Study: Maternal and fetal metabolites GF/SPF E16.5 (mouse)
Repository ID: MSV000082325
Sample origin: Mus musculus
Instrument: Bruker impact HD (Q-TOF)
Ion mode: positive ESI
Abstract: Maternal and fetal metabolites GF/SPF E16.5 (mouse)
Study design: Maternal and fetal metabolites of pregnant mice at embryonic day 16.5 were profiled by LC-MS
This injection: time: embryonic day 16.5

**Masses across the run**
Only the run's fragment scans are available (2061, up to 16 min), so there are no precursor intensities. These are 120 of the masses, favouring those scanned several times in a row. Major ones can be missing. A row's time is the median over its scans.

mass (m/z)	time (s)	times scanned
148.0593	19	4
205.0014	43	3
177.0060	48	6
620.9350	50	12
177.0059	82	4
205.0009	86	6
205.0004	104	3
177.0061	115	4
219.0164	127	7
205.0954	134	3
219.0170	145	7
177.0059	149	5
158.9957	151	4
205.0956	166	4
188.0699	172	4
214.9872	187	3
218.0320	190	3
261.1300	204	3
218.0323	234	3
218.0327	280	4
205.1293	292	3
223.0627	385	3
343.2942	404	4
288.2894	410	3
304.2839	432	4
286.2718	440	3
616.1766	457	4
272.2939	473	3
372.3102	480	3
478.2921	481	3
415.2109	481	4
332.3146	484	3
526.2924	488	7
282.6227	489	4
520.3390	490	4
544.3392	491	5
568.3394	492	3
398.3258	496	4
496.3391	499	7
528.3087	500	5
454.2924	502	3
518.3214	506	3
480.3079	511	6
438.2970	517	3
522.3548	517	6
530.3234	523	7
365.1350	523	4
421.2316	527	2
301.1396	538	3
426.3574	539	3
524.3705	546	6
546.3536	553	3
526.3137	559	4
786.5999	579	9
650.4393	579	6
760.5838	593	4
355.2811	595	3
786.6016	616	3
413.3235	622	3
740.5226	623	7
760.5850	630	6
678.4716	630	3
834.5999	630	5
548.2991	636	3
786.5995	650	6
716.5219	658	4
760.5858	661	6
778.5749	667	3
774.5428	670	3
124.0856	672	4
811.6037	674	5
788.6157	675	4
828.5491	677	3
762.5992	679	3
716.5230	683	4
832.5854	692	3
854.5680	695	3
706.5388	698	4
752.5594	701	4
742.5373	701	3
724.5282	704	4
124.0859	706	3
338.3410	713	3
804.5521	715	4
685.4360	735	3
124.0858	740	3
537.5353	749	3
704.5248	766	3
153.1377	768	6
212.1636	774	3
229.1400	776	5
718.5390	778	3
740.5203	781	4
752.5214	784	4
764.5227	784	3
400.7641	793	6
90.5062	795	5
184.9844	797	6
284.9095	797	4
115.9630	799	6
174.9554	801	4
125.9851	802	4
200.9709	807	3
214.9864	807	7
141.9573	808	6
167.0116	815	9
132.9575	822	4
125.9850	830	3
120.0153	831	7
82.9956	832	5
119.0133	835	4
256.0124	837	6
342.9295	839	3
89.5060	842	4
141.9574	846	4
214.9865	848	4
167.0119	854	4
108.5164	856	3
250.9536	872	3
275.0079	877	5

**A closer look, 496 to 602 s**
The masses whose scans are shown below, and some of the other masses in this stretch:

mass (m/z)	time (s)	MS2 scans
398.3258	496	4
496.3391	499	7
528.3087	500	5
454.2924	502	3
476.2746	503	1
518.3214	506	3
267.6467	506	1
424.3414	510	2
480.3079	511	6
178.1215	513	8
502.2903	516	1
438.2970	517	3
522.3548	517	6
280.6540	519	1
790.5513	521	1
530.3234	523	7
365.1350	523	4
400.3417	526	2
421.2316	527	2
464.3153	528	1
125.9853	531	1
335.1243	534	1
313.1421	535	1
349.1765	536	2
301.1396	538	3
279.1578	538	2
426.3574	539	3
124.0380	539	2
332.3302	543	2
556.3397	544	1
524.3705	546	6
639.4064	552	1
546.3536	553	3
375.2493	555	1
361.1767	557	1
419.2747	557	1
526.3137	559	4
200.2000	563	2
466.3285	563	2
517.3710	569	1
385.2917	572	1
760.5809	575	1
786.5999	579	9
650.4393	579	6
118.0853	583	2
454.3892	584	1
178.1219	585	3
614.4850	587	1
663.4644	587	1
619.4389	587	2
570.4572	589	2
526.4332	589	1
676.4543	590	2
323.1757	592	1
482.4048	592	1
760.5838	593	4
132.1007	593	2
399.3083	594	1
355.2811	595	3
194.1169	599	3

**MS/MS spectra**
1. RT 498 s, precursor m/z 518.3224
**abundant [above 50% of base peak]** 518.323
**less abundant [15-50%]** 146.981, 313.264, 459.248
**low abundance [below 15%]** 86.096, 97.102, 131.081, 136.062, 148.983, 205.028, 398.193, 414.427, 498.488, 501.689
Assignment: Tentatively the lipid PC O-16:0 (C24H50NO7P, [M+Na]+).

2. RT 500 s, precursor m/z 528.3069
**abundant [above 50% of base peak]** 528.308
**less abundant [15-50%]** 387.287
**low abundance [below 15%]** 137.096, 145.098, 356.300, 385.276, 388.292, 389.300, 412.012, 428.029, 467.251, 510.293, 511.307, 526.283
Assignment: Fragments are those of a lysophosphatidylethanolamine. Mass fits LPE 22:5, C27H46NO7P, as [M+H]+.
Assigned peaks: 137.096 C9H13O+; 387.287 C25H39O3+; 510.293 C27H45NO6P+; 511.307 C27H46NO6P+•; 528.308 precursor

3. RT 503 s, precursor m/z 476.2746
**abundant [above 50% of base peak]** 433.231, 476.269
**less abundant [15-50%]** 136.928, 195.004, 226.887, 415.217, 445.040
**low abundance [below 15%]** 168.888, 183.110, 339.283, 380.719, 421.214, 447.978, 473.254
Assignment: Tentatively the lipid LPE 16:0 (C21H44NO7P, [M+Na]+).

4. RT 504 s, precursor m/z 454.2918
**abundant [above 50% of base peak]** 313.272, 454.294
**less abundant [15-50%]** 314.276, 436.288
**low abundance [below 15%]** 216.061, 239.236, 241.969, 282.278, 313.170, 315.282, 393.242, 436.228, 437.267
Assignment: Appears at about the same time as scan 3, and the two masses fit one molecule, C21H44NO7P, as [M+Na]+ there and [M+H]+ here. lysophosphatidylethanolamine; LPE 16:0; C21H44NO7P; [M+H]+.
Assigned peaks: 282.278 C18H36NO+; 313.272 C19H37O3+; 437.267 C21H42O7P+; 454.294 precursor

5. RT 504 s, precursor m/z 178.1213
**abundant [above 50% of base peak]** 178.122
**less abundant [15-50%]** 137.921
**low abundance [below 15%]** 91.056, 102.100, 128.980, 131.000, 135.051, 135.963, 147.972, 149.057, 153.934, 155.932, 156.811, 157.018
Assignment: Tentative composition C11H16NO+. A better scan would help confirm this.

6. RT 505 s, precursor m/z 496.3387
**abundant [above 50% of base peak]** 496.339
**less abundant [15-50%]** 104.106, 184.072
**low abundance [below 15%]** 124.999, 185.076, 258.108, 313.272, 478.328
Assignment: Lipid: LPC 16:0 (C24H50NO7P, [M+H]+).
Assigned peaks: 104.106 C5H14NO+; 124.999 C2H6O4P+; 184.072 C5H15NO4P+; 478.328 C24H49NO6P+; 496.339 precursor

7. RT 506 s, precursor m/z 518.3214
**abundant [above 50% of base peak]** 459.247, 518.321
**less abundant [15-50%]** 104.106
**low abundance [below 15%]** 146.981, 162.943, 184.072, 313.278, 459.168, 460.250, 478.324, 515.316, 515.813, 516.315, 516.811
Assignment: Probably LPC 16:0, C24H50NO7P, as [M+Na]+. Confidence 0.75.
Assigned peaks: 104.106 C5H14NO+; 146.981 C2H5NaO4P+; 459.247 C21H41NaO7P+; 518.321 precursor

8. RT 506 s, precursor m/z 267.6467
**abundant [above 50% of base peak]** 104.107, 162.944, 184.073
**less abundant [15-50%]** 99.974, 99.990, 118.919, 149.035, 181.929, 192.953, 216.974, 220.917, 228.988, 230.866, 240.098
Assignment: Unknown.

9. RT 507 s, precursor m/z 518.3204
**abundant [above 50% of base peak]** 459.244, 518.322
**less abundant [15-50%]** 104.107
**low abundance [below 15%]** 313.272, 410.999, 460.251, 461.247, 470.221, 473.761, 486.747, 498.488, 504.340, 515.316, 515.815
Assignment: Probably LPC 16:0, C24H50NO7P, as [M+Na]+. Confidence 0.89.
Assigned peaks: 104.107 C5H14NO+; 313.272 C19H37O3+; 459.244 C21H41NaO7P+; 518.322 precursor

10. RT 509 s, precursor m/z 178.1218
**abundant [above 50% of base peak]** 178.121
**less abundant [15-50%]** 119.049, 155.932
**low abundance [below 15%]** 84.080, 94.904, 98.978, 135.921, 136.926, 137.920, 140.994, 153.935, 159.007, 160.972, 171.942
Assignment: Neutral losses: C3H9N to 119.049.

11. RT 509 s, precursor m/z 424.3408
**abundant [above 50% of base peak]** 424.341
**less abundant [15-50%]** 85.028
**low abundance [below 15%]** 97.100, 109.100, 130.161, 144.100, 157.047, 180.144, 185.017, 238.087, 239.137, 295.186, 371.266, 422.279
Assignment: Composition C25H46NO4+; not identified further. Confidence 0.99. Class: Fatty Acyls.
Assigned peaks: 85.028 C4H5O2+; 97.100 C7H13+; 109.100 C8H13+; 424.341 precursor

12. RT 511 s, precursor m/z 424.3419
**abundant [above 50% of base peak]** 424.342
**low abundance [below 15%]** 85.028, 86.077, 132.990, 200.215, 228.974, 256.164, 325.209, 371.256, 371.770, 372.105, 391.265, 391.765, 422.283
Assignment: Tentative composition C25H46NO4+.

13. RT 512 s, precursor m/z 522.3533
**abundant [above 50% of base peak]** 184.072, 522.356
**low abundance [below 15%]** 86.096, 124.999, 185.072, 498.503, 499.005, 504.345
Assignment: Composition C26H53NO7P+; not identified further. Confidence 0.98. Class: Glycerophospholipids. A better scan would help confirm this.
Assigned peaks: 86.096 C5H12N+; 124.999 C2H6O4P+; 184.072 C5H15NO4P+; 504.345 C26H51NO6P+; 522.356 precursor

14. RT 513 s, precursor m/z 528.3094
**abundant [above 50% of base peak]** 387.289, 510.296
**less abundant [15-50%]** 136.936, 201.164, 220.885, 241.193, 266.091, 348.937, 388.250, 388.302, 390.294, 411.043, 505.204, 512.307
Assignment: Neutral losses: H2O to 510.296, C2H8NO4P to 387.289. Formula candidates: C27H47NO7P+ 0.66. If right, neutral C27H46NO7P, [M+H]+. Assuming C27H47NO7P+: assigned ions: 510.296 C27H45NO6P+, 388.250 C23H34NO4+, 387.289 C25H39O3+, 241.193 C18H25+, 201.164 C15H21+.

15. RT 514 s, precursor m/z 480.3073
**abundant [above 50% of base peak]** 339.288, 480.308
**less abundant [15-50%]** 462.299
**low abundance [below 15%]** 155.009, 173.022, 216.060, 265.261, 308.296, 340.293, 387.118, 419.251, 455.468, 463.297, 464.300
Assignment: LPE 18:1, C23H46NO7P, [M+H]+; lysophosphatidylethanolamine by its class-specific fragments.
Assigned peaks: 155.009 C3H8O5P+; 339.288 C21H39O3+; 462.299 C23H45NO6P+; 480.308 precursor

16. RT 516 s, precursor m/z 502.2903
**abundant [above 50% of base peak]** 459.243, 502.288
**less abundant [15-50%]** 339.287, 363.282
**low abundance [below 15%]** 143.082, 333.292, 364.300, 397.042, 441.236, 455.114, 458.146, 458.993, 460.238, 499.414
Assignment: Elutes with scan 15, and together they fit one molecule, C23H46NO7P, as [M+H]+ there and [M+Na]+ here. So this ion is probably C23H46NNaO7P+.

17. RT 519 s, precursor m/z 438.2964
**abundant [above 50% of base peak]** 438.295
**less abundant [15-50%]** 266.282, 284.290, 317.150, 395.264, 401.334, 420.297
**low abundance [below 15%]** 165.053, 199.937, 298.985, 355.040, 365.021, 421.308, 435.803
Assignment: Composition C21H45NO6P+; not identified further. A better scan would help confirm this. Much of the strong signal is not assigned to this ion.

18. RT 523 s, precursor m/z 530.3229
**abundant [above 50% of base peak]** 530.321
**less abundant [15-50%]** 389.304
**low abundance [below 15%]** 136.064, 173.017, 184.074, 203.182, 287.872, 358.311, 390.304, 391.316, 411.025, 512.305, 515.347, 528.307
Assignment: Composition C27H49NO7P+; not identified further. Confidence 0.96. Class: Glycerophospholipids.
Assigned peaks: 358.311 C24H40NO+; 389.304 C25H41O3+; 530.321 precursor

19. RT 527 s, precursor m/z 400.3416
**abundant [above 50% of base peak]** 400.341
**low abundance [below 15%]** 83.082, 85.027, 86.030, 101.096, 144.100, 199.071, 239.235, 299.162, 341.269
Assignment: Composition C23H46NO4+; not identified further. Confidence 1.00. Class: Fatty Acyls.
Assigned peaks: 85.027 C4H5O2+; 101.096 C6H13O+; 239.235 C16H31O+; 341.269 C20H37O4+; 400.341 precursor

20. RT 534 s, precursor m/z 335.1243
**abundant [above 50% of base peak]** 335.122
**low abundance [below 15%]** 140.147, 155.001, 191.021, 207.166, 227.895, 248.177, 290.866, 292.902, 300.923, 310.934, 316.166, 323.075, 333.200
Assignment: Tentative composition C19H20NaO4+. Another ion of the same compound would help confirm this.

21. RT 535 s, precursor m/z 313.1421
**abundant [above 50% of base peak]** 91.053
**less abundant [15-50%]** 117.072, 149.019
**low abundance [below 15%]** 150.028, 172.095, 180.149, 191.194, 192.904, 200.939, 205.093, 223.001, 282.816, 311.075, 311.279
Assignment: Tentatively Benzyl butyl phthalate, CCCCOC(=O)c1ccccc1C(=O)OCc1ccccc1 or a related isomer (C19H20O4, [M+H]+). Much of the strong signal is not assigned to this ion.

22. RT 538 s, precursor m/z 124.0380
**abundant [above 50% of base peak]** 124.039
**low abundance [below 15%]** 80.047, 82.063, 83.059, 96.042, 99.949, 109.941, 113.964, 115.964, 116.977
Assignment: Neutral losses: CO to 96.042, CO2 to 80.047.

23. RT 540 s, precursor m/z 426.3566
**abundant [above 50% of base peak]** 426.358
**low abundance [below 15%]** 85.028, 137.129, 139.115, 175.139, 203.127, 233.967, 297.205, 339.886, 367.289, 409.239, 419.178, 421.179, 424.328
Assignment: Composition C25H48NO4+; not identified further. Confidence 0.99. Class: Fatty Acyls.
Assigned peaks: 85.028 C4H5O2+; 203.127 C10H19O4+; 297.205 C17H29O4+; 426.358 precursor

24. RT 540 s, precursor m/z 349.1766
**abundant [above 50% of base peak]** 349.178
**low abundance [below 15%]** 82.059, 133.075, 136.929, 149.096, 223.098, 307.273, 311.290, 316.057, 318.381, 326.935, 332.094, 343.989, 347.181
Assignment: Not annotated.

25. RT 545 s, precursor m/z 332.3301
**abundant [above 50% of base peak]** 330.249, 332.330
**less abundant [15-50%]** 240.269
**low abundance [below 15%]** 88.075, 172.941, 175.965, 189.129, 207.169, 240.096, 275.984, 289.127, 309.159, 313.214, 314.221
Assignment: Tentative composition C23H42N+.

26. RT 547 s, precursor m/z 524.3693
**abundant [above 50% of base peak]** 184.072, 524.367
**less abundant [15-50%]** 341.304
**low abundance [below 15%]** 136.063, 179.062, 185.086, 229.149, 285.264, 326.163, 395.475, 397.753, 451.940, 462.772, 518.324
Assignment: Composition C26H55NO7P+; not identified further. Confidence 0.98. Class: Glycerophospholipids.
Assigned peaks: 184.072 C5H15NO4P+; 341.304 C21H41O3+; 524.367 precursor

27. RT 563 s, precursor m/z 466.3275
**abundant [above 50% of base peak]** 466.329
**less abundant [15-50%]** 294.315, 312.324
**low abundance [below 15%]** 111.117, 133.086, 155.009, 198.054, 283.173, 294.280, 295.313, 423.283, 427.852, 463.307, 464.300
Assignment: Tentatively the lipid LPE O-18:1 (C23H48NO6P, [M+H]+). Confidence 0.60.
Assigned peaks: 111.117 C8H15+; 155.009 C3H8O5P+; 294.280 C19H36NO+; 294.315 C20H40N+; 312.324 C20H42NO+; 423.283 C21H44O6P+; 466.329 precursor

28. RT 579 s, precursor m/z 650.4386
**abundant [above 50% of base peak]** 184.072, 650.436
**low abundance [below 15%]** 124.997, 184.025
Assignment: Tentatively the lipid PC 25:1;O (C33H64NO9P, [M+H]+). A better scan would help confirm this. Confidence 0.69.
Assigned peaks: 184.072 C5H15NO4P+; 650.436 precursor

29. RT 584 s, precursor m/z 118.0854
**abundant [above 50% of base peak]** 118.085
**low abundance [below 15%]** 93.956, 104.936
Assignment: Tentative composition C5H12NO2+. A better scan would help confirm this.

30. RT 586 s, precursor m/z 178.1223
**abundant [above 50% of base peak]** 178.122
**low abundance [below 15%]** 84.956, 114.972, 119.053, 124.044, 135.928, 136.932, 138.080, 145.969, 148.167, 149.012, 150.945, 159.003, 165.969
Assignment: Composition C11H16NO+; not identified further. A better scan would help confirm this.

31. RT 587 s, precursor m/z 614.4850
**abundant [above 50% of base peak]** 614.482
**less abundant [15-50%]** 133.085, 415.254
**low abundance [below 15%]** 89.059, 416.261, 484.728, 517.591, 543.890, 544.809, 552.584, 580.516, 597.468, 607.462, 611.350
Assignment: Tentative composition C31H68NO10+.

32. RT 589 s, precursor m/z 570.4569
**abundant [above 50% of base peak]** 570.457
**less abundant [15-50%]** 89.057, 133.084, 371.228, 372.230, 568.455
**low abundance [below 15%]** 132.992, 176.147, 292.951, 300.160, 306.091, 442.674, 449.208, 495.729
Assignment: Tentative composition C29H64NO9+. The call may need more than this one scan.

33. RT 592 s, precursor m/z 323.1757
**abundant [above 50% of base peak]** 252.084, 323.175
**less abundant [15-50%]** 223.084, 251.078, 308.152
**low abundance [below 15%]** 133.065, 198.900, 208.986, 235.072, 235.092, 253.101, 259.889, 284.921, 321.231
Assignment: Tentative composition C20H23N2O2+. Much of the strong signal is not assigned to this ion.

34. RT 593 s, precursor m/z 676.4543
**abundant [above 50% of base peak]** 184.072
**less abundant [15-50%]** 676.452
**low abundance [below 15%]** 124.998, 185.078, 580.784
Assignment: Ion C35H67NO9P+, likely [M+H]+ of C35H66NO9P; structure open. Confidence 0.80. Class: Glycerophospholipids. A better scan would help confirm this.
Assigned peaks: 184.072 C5H15NO4P+; 676.452 precursor

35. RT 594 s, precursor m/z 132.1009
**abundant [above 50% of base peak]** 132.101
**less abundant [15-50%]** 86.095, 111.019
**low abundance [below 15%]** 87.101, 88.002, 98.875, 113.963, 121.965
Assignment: Ion C6H14NO2+, likely [M+H]+ of C6H13NO2; structure open.

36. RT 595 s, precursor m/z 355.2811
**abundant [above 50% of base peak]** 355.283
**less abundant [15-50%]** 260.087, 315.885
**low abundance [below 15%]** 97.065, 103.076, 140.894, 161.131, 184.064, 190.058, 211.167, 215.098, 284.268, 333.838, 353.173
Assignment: Tentative composition C21H39O4+. A better scan would help confirm this.

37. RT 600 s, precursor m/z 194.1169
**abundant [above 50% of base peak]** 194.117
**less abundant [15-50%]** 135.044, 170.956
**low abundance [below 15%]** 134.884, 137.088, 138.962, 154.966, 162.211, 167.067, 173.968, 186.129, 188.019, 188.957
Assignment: Tentative composition C11H16NO2+.

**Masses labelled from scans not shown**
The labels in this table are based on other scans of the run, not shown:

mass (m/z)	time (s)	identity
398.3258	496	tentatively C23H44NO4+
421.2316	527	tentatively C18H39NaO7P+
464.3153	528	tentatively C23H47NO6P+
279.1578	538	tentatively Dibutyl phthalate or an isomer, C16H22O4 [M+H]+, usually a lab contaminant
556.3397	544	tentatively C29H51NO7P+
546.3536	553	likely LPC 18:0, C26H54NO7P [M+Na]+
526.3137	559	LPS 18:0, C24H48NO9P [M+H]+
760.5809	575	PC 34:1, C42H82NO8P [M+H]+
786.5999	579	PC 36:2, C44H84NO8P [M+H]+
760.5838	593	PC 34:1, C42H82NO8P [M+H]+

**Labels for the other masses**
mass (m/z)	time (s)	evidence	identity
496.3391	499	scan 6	LPC 16:0, C24H50NO7P [M+H]+
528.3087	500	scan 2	LPE 22:5, C27H46NO7P [M+H]+
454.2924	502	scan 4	LPE 16:0, C21H44NO7P [M+H]+
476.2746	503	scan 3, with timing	probably [M+Na]+ of the molecule that gives 454.2924 (LPE 16:0)
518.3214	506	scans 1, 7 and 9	likely LPC 16:0, C24H50NO7P [M+Na]+
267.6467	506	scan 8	unlabelled
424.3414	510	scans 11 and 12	C25H46NO4+
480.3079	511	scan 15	LPE 18:1, C23H46NO7P [M+H]+
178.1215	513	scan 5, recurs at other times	tentatively C11H16NO+ (perhaps background, or a peak's tail)
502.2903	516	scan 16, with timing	probably [M+Na]+ of the molecule that gives 480.3079 (LPE 18:1)
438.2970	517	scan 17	probably C21H45NO6P+ (the spectrum may be mixed)
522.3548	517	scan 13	probably C26H53NO7P+
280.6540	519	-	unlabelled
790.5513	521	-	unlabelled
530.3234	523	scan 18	C27H49NO7P+
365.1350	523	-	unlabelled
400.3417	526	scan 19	C23H46NO4+
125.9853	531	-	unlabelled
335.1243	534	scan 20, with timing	probably [M+Na]+ of the molecule that gives 313.1421 (tentatively Benzyl butyl phthalate or an isomer), usually a lab contaminant
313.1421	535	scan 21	tentatively Benzyl butyl phthalate or an isomer, C19H20O4 [M+H]+ (the spectrum may be mixed), usually a lab contaminant
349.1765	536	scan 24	unlabelled
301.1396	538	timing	probably [M+Na]+ of the molecule that gives 279.1578 (tentatively Dibutyl phthalate or an isomer), usually a lab contaminant
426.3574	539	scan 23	C25H48NO4+
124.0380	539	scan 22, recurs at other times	unlabelled (perhaps background, or a peak's tail)
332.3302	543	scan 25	tentatively C23H42N+
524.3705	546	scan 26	C26H55NO7P+
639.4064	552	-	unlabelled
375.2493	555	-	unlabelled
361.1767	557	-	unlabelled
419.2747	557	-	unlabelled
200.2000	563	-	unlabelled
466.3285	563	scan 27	tentatively LPE O-18:1, C23H48NO6P [M+H]+
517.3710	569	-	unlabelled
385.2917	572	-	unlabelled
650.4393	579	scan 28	tentatively PC 25:1;O, C33H64NO9P [M+H]+
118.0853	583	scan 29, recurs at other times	tentatively C5H12NO2+ (perhaps background, or a peak's tail)
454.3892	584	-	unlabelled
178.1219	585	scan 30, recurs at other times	probably C11H16NO+ (perhaps background, or a peak's tail)
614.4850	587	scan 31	tentatively C31H68NO10+
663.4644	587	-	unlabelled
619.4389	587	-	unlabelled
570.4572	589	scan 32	tentatively C29H64NO9+
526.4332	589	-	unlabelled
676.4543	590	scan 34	probably C35H66NO9P [M+H]+
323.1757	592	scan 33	tentatively C20H23N2O2+ (the spectrum may be mixed)
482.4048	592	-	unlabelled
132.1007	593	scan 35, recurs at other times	probably C6H13NO2 [M+H]+ (perhaps background, or a peak's tail)
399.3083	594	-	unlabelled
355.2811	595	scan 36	tentatively C21H39O4+
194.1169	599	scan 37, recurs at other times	tentatively C11H16NO2+ (perhaps background, or a peak's tail)

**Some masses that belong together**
- At 502 s, 2 masses probably come from one molecule, LPE 16:0 (C21H44NO7P): 454.2924 [M+H]+ and 476.2746 [M+Na]+.
- At 511 s, 2 masses probably come from one molecule, LPE 18:1 (C23H46NO7P): 480.3079 [M+H]+ and 502.2903 [M+Na]+.
- At 535 s, 2 masses probably come from one molecule, tentatively Benzyl butyl phthalate or an isomer (C19H20O4), usually a lab contaminant: 313.1421 [M+H]+ and 335.1243 [M+Na]+.
- At 538 s, 2 masses probably come from one molecule, tentatively Dibutyl phthalate or an isomer (C16H22O4), usually a lab contaminant: 279.1578 [M+H]+ and 301.1396 [M+Na]+.